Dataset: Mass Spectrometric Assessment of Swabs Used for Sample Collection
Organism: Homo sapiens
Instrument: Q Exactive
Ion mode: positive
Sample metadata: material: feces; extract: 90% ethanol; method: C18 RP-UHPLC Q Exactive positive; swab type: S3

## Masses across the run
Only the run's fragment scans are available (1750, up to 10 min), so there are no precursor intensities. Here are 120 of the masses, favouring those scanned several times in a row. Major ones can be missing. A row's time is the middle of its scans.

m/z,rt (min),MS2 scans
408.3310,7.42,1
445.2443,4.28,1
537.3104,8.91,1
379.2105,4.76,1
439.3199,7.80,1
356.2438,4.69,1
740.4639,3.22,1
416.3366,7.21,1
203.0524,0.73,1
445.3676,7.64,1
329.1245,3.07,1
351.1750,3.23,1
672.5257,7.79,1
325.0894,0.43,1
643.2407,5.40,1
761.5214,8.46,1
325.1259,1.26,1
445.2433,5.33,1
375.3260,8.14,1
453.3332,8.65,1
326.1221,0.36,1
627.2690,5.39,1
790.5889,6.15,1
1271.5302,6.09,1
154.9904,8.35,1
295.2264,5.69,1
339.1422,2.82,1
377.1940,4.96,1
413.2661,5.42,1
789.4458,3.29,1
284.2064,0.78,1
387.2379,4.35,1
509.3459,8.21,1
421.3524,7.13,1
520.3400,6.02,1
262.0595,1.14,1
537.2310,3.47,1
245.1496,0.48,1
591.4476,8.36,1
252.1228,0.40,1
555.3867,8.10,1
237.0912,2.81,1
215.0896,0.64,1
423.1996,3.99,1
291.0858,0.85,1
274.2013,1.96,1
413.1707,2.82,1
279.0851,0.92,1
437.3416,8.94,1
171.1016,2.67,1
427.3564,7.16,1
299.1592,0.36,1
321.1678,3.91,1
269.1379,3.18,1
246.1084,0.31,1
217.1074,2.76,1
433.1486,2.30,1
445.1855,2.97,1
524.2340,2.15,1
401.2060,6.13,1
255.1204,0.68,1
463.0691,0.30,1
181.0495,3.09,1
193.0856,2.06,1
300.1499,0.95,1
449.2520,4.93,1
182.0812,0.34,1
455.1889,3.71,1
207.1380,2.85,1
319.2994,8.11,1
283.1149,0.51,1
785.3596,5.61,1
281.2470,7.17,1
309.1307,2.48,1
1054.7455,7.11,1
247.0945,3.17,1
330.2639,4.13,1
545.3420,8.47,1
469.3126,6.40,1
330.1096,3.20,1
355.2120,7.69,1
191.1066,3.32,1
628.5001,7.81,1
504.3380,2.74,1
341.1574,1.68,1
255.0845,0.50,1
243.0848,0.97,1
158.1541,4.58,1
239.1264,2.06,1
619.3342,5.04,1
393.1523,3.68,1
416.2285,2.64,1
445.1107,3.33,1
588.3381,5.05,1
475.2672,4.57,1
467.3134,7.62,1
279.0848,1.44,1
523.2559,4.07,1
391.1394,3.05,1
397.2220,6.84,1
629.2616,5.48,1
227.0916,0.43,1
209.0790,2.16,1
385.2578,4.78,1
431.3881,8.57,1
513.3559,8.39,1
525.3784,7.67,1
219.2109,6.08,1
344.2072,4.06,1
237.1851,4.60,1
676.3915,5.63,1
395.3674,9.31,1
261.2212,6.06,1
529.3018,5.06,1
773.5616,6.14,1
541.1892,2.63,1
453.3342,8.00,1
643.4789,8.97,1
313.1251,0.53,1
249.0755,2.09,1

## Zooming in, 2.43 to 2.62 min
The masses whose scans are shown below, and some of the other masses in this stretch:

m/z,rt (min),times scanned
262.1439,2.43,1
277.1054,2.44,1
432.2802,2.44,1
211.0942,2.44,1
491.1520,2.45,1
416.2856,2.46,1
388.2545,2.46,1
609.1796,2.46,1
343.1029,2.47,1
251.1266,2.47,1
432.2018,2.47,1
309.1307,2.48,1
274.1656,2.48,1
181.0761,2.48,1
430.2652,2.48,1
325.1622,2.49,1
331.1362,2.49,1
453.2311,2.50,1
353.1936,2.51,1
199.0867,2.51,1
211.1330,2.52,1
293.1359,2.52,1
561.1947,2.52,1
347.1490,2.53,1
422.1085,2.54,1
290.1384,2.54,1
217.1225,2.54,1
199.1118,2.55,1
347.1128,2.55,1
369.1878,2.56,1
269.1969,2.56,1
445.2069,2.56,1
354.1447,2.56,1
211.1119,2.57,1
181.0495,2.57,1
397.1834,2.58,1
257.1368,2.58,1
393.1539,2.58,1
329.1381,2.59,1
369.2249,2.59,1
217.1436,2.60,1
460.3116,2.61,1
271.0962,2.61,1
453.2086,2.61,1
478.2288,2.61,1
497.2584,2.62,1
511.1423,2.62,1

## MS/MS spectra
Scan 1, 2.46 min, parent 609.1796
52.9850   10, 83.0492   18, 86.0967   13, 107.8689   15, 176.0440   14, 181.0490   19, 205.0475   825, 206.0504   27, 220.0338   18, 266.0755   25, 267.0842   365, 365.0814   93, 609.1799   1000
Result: Likely formula C26H34O15 ([M+Na]+, ion C26H34NaO15+).
Peak formulas, by exact mass:
- 609.1799 C26H34NaO15+ precursor
- 267.0842 C11H16NaO6+
- 205.0475 C9H10NaO4+
Candidates for C26H34O15 [M+Na]+, with the chance of each:
- COc1cc(C(=O)OCC2OC(OC(CO)C(O)c3cc(OC)c(O)c(OC)c3)C(O)C(O)C2O)cc(OC)c1O (0.22)
- COc1cc(C(=O)OCC2OC(Oc3c(OC)cc(C(O)C(O)CO)cc3OC)C(O)C(O)C2O)cc(OC)c1O (in silico) (0.15)
- none of these (0.63)

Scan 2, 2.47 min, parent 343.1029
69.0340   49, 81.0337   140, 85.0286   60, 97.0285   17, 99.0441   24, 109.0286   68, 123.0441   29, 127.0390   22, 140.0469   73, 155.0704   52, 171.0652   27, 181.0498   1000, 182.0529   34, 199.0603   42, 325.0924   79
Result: Tentatively COc1cc(C(=O)OCC2OC(O)C(O)C(O)C2O)cc(OC)c1O or a related isomer (C15H20O10, [M+H-H2O]+). Likely class: Tannins.
Peak formulas, by exact mass:
- 325.0924 C15H17O8+ (H2O lost)
- 199.0603 C9H11O5+
- 181.0498 C9H9O4+
- 155.0704 C8H11O3+
- 109.0286 C6H5O2+
- 85.0286 C4H5O2+
- 81.0337 C5H5O+
- 69.0340 C4H5O+
Candidates for C15H20O10 [M+H-H2O]+, with the chance of each:
- COc1cc(C(=O)OCC2OC(O)C(O)C(O)C2O)cc(OC)c1O (0.41)
- Benzoic acid + 1O, 2MeO, O-Hex, COc1cc(C(=O)OC2OC(CO)C(O)C(O)C2O)cc(OC)c1O (0.05)
- none of these (0.54)

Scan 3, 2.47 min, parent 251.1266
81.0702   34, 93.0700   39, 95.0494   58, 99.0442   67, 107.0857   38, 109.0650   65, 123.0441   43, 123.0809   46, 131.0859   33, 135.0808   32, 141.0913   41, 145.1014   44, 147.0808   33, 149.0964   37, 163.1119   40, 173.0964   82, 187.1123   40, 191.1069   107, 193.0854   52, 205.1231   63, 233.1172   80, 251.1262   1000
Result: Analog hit: Dihydroartemisinin | CC1CCC2C(C)C(O)OC3OC4(C)CCC1C32OO4 | [M+H-2H2O]+ | delta +1.9793 | +O -CH2. (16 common, 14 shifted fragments) Ion formula C14H19O4+. The link is tentative.
Peak formulas, by exact mass:
- 251.1262 C14H19O4+ precursor
- 233.1172 C14H17O3+ (H2O lost)
- 205.1231 C13H17O2+ (CH2O2 lost)
- 193.0854 C11H13O3+ (C3H6O lost)
- 191.1069 C12H15O2+ (C2H4O2 lost)
- 187.1123 C13H15O+ (CH2O2 + H2O lost)
- 173.0964 C12H13O+ (C2H6O3 lost)
- 163.1119 C11H15O+ (C3H4O3 lost)
- 149.0964 C10H13O+
- 147.0808 C10H11O+
- 145.1014 C11H13+
- 135.0808 C9H11O+
- 131.0859 C10H11+
- 123.0809 C8H11O+
- 123.0441 C7H7O2+
- 109.0650 C7H9O+
- 107.0857 C8H11+
- 99.0442 C5H7O2+
- 95.0494 C6H7O+
- 93.0700 C7H9+
- 81.0702 C6H9+

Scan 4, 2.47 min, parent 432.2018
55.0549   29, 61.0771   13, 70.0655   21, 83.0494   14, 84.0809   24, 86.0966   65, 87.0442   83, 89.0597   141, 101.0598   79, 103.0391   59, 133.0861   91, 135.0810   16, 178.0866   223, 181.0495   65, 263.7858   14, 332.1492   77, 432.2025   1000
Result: Tentative formulas, best first: C23H30NO7+ 0.89. Assuming C23H30NO7+: fragment formulas: 332.1492 C18H22NO5+, 181.0495 C9H9O4+, 178.0866 C10H12NO2+, 135.0810 C9H11O+, 133.0861 C6H13O3+, 103.0391 C4H7O3+, 101.0598 C5H9O2+, 89.0597 C4H9O2+, 87.0442 C4H7O2+, 86.0966 C5H12N+, 84.0809 C5H10N+, 83.0494 C5H7O+, 70.0655 C4H8N+, 55.0549 C4H7+.

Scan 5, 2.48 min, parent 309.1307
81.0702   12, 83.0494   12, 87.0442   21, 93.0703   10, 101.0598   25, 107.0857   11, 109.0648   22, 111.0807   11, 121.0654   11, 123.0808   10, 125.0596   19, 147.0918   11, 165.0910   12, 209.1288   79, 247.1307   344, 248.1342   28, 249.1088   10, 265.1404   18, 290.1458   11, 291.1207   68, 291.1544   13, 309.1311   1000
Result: Likely formula C14H22O6 ([M+Na]+, ion C14H22NaO6+).
Peak formulas, by exact mass:
- 309.1311 C14H22NaO6+ precursor
- 291.1207 C14H20NaO5+ (H2O lost)
- 265.1404 C13H22NaO4+ (CO2 lost)
- 247.1307 C13H20NaO3+ (CH2O3 lost)
- 125.0596 C7H9O2+
- 109.0648 C7H9O+
- 101.0598 C5H9O2+
- 87.0442 C4H7O2+

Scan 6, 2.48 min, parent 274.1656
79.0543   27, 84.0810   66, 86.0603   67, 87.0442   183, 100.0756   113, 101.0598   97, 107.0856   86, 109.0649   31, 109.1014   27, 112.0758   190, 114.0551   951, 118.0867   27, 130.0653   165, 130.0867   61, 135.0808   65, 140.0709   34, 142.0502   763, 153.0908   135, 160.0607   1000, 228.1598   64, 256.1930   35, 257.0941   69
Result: Fragments with one fitting formula: 160.0607 C6H10NO4+, 142.0502 C6H8NO3+, 130.0867 C6H12NO2+, 114.0551 C5H8NO2+, 112.0758 C6H10NO+, 107.0856 C8H11+, 101.0598 C5H9O2+, 100.0756 C5H10NO+, 87.0442 C4H7O2+, 86.0603 C4H8NO+, 84.0810 C5H10N+.

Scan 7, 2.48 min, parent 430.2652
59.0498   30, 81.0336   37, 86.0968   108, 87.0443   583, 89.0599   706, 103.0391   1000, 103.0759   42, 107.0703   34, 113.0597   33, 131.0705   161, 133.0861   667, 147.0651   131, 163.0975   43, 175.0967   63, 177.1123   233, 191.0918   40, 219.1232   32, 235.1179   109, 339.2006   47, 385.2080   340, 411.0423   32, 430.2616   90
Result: [M+NH4]+ of C18H36O10; best candidate, uncertain: CCOC(=O)COCCOCCOCCOCCOCCOCCOCCO. Likely class: Carboxylic acids and derivatives.
Peak formulas, by exact mass:
- 430.2616 C18H40NO10+ precursor
- 385.2080 C16H33O10+ (C2H7N lost)
- 339.2006 C15H31O8+ (C3H9NO2 lost)
- 235.1179 C10H19O6+
- 177.1123 C8H17O4+
- 175.0967 C8H15O4+
- 163.0975 C7H15O4+
- 147.0651 C6H11O4+
- 133.0861 C6H13O3+
- 131.0705 C6H11O3+
- 103.0759 C5H11O2+
- 103.0391 C4H7O3+
- 89.0599 C4H9O2+
- 87.0443 C4H7O2+
Candidates for C18H36O10 [M+NH4]+, with the chance of each:
- CCOC(=O)COCCOCCOCCOCCOCCOCCOCCO (0.69)
- COC(=O)CCOCCOCCOCCOCCOCCOCCOCCO (0.05)
- none of these (0.26)

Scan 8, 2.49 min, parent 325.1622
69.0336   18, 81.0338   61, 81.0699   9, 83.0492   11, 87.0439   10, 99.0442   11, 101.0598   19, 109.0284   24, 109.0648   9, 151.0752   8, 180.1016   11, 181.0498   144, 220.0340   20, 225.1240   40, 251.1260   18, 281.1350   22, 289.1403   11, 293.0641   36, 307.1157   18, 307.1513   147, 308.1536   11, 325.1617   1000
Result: Best ion formula, uncertain: C15H26NaO6+. This ion alone may not settle the call.
Peak formulas, by exact mass:
- 325.1617 C15H26NaO6+ precursor
- 307.1513 C15H24NaO5+ (H2O lost)
- 251.1260 C12H20NaO4+ (C3H6O2 lost)
- 151.0752 C9H11O2+
- 109.0648 C7H9O+
- 109.0284 C6H5O2+
- 101.0598 C5H9O2+
- 99.0442 C5H7O2+
- 87.0439 C4H7O2+
- 83.0492 C5H7O+
- 81.0699 C6H9+
- 81.0338 C5H5O+
- 69.0336 C4H5O+

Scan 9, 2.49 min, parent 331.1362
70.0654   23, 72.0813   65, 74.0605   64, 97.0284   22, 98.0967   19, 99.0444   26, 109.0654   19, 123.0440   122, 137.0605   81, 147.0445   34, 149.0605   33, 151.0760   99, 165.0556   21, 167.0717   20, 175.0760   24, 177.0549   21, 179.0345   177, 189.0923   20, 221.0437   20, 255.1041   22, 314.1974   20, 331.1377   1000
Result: Fragments with one fitting formula: 151.0760 C9H11O2+, 137.0605 C8H9O2+, 123.0440 C7H7O2+, 109.0654 C7H9O+, 99.0444 C5H7O2+, 98.0967 C6H12N+, 97.0284 C5H5O2+, 74.0605 C3H8NO+, 72.0813 C4H10N+, 70.0654 C4H8N+.

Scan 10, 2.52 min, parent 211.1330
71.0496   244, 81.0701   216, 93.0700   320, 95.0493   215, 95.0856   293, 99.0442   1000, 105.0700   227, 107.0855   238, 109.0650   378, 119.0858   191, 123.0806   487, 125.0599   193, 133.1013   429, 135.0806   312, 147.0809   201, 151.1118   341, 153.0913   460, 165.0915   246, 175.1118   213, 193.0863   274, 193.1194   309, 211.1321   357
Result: Ion formula C12H19O3+; adduct and structure open.
Peak formulas, by exact mass:
- 211.1321 C12H19O3+ precursor
- 175.1118 C12H15O+ (2 H2O lost)
- 165.0915 C10H13O2+ (C2H6O lost)
- 153.0913 C9H13O2+ (C3H6O lost)
- 151.1118 C10H15O+ (C2H4O2 lost)
- 147.0809 C10H11O+
- 135.0806 C9H11O+ (C3H8O2 lost)
- 133.1013 C10H13+ (C2H6O3 lost)
- 125.0599 C7H9O2+ (C5H10O lost)
- 123.0806 C8H11O+ (C4H8O2 lost)
- 119.0858 C9H11+ (C3H8O3 lost)
- 109.0650 C7H9O+
- 107.0855 C8H11+
- 105.0700 C8H9+
- 99.0442 C5H7O2+
- 95.0856 C7H11+
- 95.0493 C6H7O+
- 93.0700 C7H9+
- 81.0701 C6H9+
- 71.0496 C4H7O+

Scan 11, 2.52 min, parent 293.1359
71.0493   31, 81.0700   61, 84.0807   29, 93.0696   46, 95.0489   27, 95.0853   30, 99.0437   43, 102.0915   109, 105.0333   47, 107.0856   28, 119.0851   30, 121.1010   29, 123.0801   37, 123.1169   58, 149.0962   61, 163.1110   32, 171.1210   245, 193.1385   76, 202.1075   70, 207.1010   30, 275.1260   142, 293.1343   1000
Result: Losses from the precursor: H2O to 275.1260. Fragments with one fitting formula: 149.0962 C10H13O+, 123.1169 C9H15+, 119.0851 C9H11+, 107.0856 C8H11+, 102.0915 C5H12NO+, 95.0853 C7H11+, 95.0489 C6H7O+, 93.0696 C7H9+, 84.0807 C5H10N+, 81.0700 C6H9+, 71.0493 C4H7O+.

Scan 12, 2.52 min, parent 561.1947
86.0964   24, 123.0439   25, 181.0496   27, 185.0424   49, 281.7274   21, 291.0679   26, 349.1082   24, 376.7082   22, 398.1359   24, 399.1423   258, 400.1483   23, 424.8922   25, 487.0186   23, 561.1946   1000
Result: Tentatively olivil 4-O-glucopyranoside, COc1cc(CC2(O)COC(c3ccc(OC4OC(CO)C(O)C(O)C4O)c(OC)c3)C2CO)ccc1O or a related isomer (C26H34O12, [M+Na]+).
Peak formulas, by exact mass:
- 561.1946 C26H34NaO12+ precursor
- 399.1423 C20H24NaO7+
- 291.0679 C9H16NaO9+
- 185.0424 C6H10NaO5+
- 181.0496 C9H9O4+
- 123.0439 C7H7O2+

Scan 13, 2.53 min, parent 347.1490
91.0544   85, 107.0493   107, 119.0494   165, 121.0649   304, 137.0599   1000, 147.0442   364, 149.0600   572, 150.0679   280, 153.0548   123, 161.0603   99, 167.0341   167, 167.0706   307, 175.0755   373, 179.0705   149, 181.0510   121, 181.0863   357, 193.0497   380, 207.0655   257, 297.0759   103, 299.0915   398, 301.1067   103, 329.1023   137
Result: Likely formula C19H22O6 ([M+H]+, ion C19H23O6+).
Peak formulas, by exact mass:
- 301.1067 C17H17O5+ (C2H6O lost)
- 299.0915 C17H15O5+
- 207.0655 C11H11O4+
- 193.0497 C10H9O4+
- 181.0863 C10H13O3+
- 179.0705 C10H11O3+
- 175.0755 C11H11O2+
- 167.0706 C9H11O3+
- 167.0341 C8H7O4+
- 161.0603 C10H9O2+
- 153.0548 C8H9O3+
- 150.0679 C9H10O2+•
- 149.0600 C9H9O2+
- 147.0442 C9H7O2+
- 137.0599 C8H9O2+
- 121.0649 C8H9O+
- 119.0494 C8H7O+
- 107.0493 C7H7O+
- 91.0544 C7H7+

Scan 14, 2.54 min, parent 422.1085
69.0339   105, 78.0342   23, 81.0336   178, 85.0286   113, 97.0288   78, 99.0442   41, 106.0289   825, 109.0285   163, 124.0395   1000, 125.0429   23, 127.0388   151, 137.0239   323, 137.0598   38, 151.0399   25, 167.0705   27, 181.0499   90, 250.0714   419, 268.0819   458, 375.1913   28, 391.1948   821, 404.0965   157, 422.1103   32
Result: Likely formula C19H19NO10 ([M+H]+, ion C19H20NO10+).
Peak formulas, by exact mass:
- 422.1103 C19H20NO10+ precursor
- 404.0965 C19H18NO9+ (H2O lost)
- 268.0819 C12H14NO6+
- 250.0714 C12H12NO5+
- 181.0499 C9H9O4+
- 137.0239 C7H5O3+
- 127.0388 C6H7O3+
- 124.0395 C6H6NO2+
- 109.0285 C6H5O2+
- 106.0289 C6H4NO+
- 99.0442 C5H7O2+
- 97.0288 C5H5O2+
- 85.0286 C4H5O2+
- 81.0336 C5H5O+
- 69.0339 C4H5O+

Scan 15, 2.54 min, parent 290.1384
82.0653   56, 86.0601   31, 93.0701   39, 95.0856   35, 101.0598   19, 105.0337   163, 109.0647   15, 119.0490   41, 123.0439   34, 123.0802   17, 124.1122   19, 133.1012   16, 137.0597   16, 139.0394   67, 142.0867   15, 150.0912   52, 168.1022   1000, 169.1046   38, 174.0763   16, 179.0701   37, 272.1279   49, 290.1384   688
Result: Tentative: Benzoylecgonine (C16H19NO4, [M+H]+), c1ccc(C(=O)OC2CC3CCC(C2C(=O)O)N3C)cc1, or a close isomer.
Peak formulas, by exact mass:
- 290.1384 C16H20NO4+ precursor
- 272.1279 C16H18NO3+ (H2O lost)
- 168.1022 C9H14NO2+
- 150.0912 C9H12NO+
- 124.1122 C8H14N+
- 119.0490 C8H7O+
- 105.0337 C7H5O+
- 93.0701 C7H9+
- 82.0653 C5H8N+

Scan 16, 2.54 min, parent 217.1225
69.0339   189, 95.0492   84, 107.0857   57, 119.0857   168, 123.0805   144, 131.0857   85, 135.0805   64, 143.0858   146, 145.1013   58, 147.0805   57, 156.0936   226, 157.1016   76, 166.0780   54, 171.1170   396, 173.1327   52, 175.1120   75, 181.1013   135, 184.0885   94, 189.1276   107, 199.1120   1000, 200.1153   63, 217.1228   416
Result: Ion formula C14H17O2+; adduct and structure open.
Peak formulas, by exact mass:
- 217.1228 C14H17O2+ precursor
- 199.1120 C14H15O+ (H2O lost)
- 189.1276 C13H17O+ (CO lost)
- 181.1013 C14H13+ (2 H2O lost)
- 175.1120 C12H15O+ (C2H2O lost)
- 173.1327 C13H17+ (CO2 lost)
- 171.1170 C13H15+ (CH2O2 lost)
- 157.1016 C12H13+ (C2H4O2 lost)
- 156.0936 C12H12+•
- 147.0805 C10H11O+ (C4H6O lost)
- 145.1013 C11H13+ (C3H4O2 lost)
- 143.0858 C11H11+ (C3H6O2 lost)
- 135.0805 C9H11O+ (C5H6O lost)
- 131.0857 C10H11+ (C4H6O2 lost)
- 123.0805 C8H11O+ (C6H6O lost)
- 119.0857 C9H11+ (C5H6O2 lost)
- 107.0857 C8H11+
- 95.0492 C6H7O+
- 69.0339 C4H5O+

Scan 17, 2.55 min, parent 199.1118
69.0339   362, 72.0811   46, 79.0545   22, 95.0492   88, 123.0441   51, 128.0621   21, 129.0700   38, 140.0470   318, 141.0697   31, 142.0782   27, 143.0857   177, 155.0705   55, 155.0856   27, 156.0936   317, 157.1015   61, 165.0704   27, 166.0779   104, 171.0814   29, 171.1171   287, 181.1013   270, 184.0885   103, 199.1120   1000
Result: Ion formula C14H15O+; adduct and structure open.
Peak formulas, by exact mass:
- 199.1120 C14H15O+ precursor
- 184.0885 C13H12O+•
- 181.1013 C14H13+ (H2O lost)
- 171.1171 C13H15+ (CO lost)
- 171.0814 C12H11O+ (C2H4 lost)
- 166.0779 C13H10+•
- 165.0704 C13H9+
- 157.1015 C12H13+ (C2H2O lost)
- 156.0936 C12H12+•
- 155.0856 C12H11+ (C2H4O lost)
- 143.0857 C11H11+ (C3H4O lost)
- 141.0697 C11H9+ (C3H6O lost)
- 129.0700 C10H9+ (C4H6O lost)
- 95.0492 C6H7O+
- 79.0545 C6H7+
- 69.0339 C4H5O+

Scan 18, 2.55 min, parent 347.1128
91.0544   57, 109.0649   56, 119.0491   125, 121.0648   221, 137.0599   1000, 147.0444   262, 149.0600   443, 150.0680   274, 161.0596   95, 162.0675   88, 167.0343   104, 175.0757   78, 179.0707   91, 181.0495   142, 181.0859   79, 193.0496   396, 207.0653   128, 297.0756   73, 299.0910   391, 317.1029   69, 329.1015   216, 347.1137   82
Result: Ion formula C18H19O7+; adduct and structure open.
Peak formulas, by exact mass:
- 347.1137 C18H19O7+ precursor
- 329.1015 C18H17O6+ (H2O lost)
- 317.1029 C17H17O6+ (CH2O lost)
- 299.0910 C17H15O5+ (CH4O2 lost)
- 297.0756 C17H13O5+
- 207.0653 C11H11O4+
- 193.0496 C10H9O4+
- 181.0859 C10H13O3+
- 181.0495 C9H9O4+
- 179.0707 C10H11O3+
- 175.0757 C11H11O2+
- 167.0343 C8H7O4+
- 161.0596 C10H9O2+
- 150.0680 C9H10O2+•
- 149.0600 C9H9O2+
- 147.0444 C9H7O2+
- 137.0599 C8H9O2+
- 121.0648 C8H9O+
- 119.0491 C8H7O+
- 109.0649 C7H9O+
- 91.0544 C7H7+
Candidates for C18H20O8 [M+H-H2O]+, with the chance of each:
- guaiacylglycerol-beta-vanillic acid ether, COc1cc(C(O)C(CO)Oc2ccc(C(=O)O)cc2OC)ccc1O (0.10)
- none of these (0.90)

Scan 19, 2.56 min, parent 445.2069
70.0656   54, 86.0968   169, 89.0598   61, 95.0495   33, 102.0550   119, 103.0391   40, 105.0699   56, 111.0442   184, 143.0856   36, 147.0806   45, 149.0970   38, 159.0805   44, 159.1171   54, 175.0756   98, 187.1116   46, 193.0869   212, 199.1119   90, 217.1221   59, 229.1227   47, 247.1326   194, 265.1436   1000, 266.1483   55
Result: Losses from the precursor: C6H12O6 to 265.1436. Fragments with one fitting formula: 159.1171 C12H15+, 111.0442 C6H7O2+, 105.0699 C8H9+, 102.0550 C4H8NO2+, 89.0598 C4H9O2+, 86.0968 C5H12N+, 70.0656 C4H8N+. Commonly read as 86.0968 (leucine or isoleucine immonium), though other structures fit.

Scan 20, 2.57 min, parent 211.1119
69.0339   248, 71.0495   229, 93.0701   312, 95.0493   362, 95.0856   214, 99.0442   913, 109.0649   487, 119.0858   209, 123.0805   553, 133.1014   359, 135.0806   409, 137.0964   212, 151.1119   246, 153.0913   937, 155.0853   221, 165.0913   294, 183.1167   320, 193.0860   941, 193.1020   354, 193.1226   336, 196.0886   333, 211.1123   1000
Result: Losses from the precursor: H2O to 193.1020, CO to 183.1167. Fragments with one fitting formula: 155.0853 C12H11+, 133.1014 C10H13+, 119.0858 C9H11+, 93.0701 C7H9+.

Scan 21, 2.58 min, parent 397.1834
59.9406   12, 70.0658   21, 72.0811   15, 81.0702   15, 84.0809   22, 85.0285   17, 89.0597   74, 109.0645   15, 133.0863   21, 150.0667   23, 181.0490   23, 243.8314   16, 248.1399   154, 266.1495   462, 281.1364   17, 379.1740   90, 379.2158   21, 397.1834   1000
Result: Best ion formula, uncertain: C18H30NaO8+. A better scan would help confirm this.
Peak formulas, by exact mass:
- 397.1834 C18H30NaO8+ precursor
- 379.1740 C18H28NaO7+ (H2O lost)
- 181.0490 C9H9O4+
- 133.0863 C6H13O3+
- 89.0597 C4H9O2+

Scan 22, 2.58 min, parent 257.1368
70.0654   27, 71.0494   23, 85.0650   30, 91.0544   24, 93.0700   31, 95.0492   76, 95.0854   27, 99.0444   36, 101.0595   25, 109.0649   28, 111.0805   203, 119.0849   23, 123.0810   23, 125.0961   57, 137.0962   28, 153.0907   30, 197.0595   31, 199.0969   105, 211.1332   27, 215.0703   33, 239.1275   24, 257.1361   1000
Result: Losses from the precursor: H2O to 239.1275, C6H10O5 to 95.0854. Fragments with one fitting formula: 137.0962 C9H13O+, 111.0805 C7H11O+, 109.0649 C7H9O+, 101.0595 C5H9O2+, 99.0444 C5H7O2+, 95.0854 C7H11+, 95.0492 C6H7O+, 93.0700 C7H9+, 91.0544 C7H7+, 85.0650 C5H9O+, 71.0494 C4H7O+, 70.0654 C4H8N+.

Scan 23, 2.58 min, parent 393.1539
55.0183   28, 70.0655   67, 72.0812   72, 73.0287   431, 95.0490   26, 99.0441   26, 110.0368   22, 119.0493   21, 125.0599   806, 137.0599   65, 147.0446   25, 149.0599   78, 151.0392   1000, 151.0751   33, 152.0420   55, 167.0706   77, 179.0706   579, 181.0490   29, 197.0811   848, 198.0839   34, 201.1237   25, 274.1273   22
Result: Ion formula C20H25O8+; adduct and structure open.
Peak formulas, by exact mass:
- 197.0811 C10H13O4+
- 179.0706 C10H11O3+
- 167.0706 C9H11O3+
- 151.0392 C8H7O3+
- 149.0599 C9H9O2+
- 137.0599 C8H9O2+
- 125.0599 C7H9O2+
- 73.0287 C3H5O2+

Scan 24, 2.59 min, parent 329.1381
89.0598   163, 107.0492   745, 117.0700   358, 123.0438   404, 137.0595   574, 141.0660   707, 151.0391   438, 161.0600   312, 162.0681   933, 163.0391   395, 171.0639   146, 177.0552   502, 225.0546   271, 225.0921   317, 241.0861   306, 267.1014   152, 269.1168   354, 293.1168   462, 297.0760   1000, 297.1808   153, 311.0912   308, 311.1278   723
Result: Losses from the precursor: H2O to 311.1278, 2 H2O to 293.1168, C2H4O2 to 269.1168. Fragments with one fitting formula: 141.0660 C6H9N2O2+, 117.0700 C9H9+, 107.0492 C7H7O+, 89.0598 C4H9O2+. Commonly read as 89.0598 (polyethylene glycol unit), though other structures fit.

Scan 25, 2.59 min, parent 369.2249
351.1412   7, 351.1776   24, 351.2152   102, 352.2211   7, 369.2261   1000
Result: Likely formula C18H34O6 ([M+Na]+, ion C18H34NaO6+).
Peak formulas, by exact mass:
- 369.2261 C18H34NaO6+ precursor
- 351.2152 C18H32NaO5+ (H2O lost)
Candidates for C18H34O6 [M+Na]+, with the chance of each:
- Phloionic acid, O=C(O)CCCCCCCC(O)C(O)CCCCCCCC(=O)O (0.14)
- 13-(2,3-dihydroxycyclopentyl)-6,7-dihydroxytridecanoic acid, O=C(O)CCCCC(O)C(O)CCCCCCC1CCC(O)C1O (0.03)
- none of these (0.83)

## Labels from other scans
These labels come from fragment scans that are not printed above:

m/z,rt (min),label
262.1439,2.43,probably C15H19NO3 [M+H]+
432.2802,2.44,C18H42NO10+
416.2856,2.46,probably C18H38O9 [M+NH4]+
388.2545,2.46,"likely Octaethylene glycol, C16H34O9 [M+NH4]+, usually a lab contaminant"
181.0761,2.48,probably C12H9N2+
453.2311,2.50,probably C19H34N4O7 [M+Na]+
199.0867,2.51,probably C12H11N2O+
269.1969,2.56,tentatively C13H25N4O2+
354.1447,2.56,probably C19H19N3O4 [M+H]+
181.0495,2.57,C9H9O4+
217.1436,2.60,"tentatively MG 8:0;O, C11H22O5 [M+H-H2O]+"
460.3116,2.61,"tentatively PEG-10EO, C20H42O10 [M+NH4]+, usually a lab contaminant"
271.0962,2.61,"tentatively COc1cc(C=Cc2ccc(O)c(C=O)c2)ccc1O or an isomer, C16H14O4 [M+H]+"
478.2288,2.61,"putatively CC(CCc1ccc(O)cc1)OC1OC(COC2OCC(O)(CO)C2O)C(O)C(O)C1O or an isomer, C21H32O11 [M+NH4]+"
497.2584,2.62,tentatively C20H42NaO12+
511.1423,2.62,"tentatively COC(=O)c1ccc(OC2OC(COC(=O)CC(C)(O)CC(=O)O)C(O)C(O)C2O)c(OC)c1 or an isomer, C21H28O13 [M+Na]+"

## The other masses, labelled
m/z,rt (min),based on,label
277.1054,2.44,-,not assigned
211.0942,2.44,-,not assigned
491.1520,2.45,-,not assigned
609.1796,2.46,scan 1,probably C26H34O15 [M+Na]+
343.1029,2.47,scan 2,"tentatively COc1cc(C(=O)OCC2OC(O)C(O)C(O)C2O)cc(OC)c1O or an isomer, C15H20O10 [M+H-H2O]+"
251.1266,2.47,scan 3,C14H19O4+
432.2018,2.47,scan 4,not assigned
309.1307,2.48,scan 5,probably C14H22O6 [M+Na]+
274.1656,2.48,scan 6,not assigned
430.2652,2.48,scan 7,"tentatively CCOC(=O)COCCOCCOCCOCCOCCOCCOCCO, C18H36O10 [M+NH4]+, usually a lab contaminant"
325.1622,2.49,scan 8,tentatively C15H26NaO6+
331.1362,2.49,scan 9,not assigned
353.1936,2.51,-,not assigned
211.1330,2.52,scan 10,C12H19O3+
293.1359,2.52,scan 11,not assigned
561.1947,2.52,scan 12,"tentatively olivil 4-O-glucopyranoside or an isomer, C26H34O12 [M+Na]+"
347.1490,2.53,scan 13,probably C19H22O6 [M+H]+
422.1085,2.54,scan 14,probably C19H19NO10 [M+H]+
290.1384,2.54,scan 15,"tentatively Benzoylecgonine or an isomer, C16H19NO4 [M+H]+"
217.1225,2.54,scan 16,C14H17O2+
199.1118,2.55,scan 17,C14H15O+
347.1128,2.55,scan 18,C18H19O7+
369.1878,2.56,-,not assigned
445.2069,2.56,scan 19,not assigned
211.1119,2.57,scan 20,not assigned
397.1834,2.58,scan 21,tentatively C18H30NaO8+
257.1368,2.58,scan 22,not assigned
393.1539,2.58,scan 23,C20H25O8+
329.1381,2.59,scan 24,not assigned
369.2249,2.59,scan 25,probably C18H34O6 [M+Na]+
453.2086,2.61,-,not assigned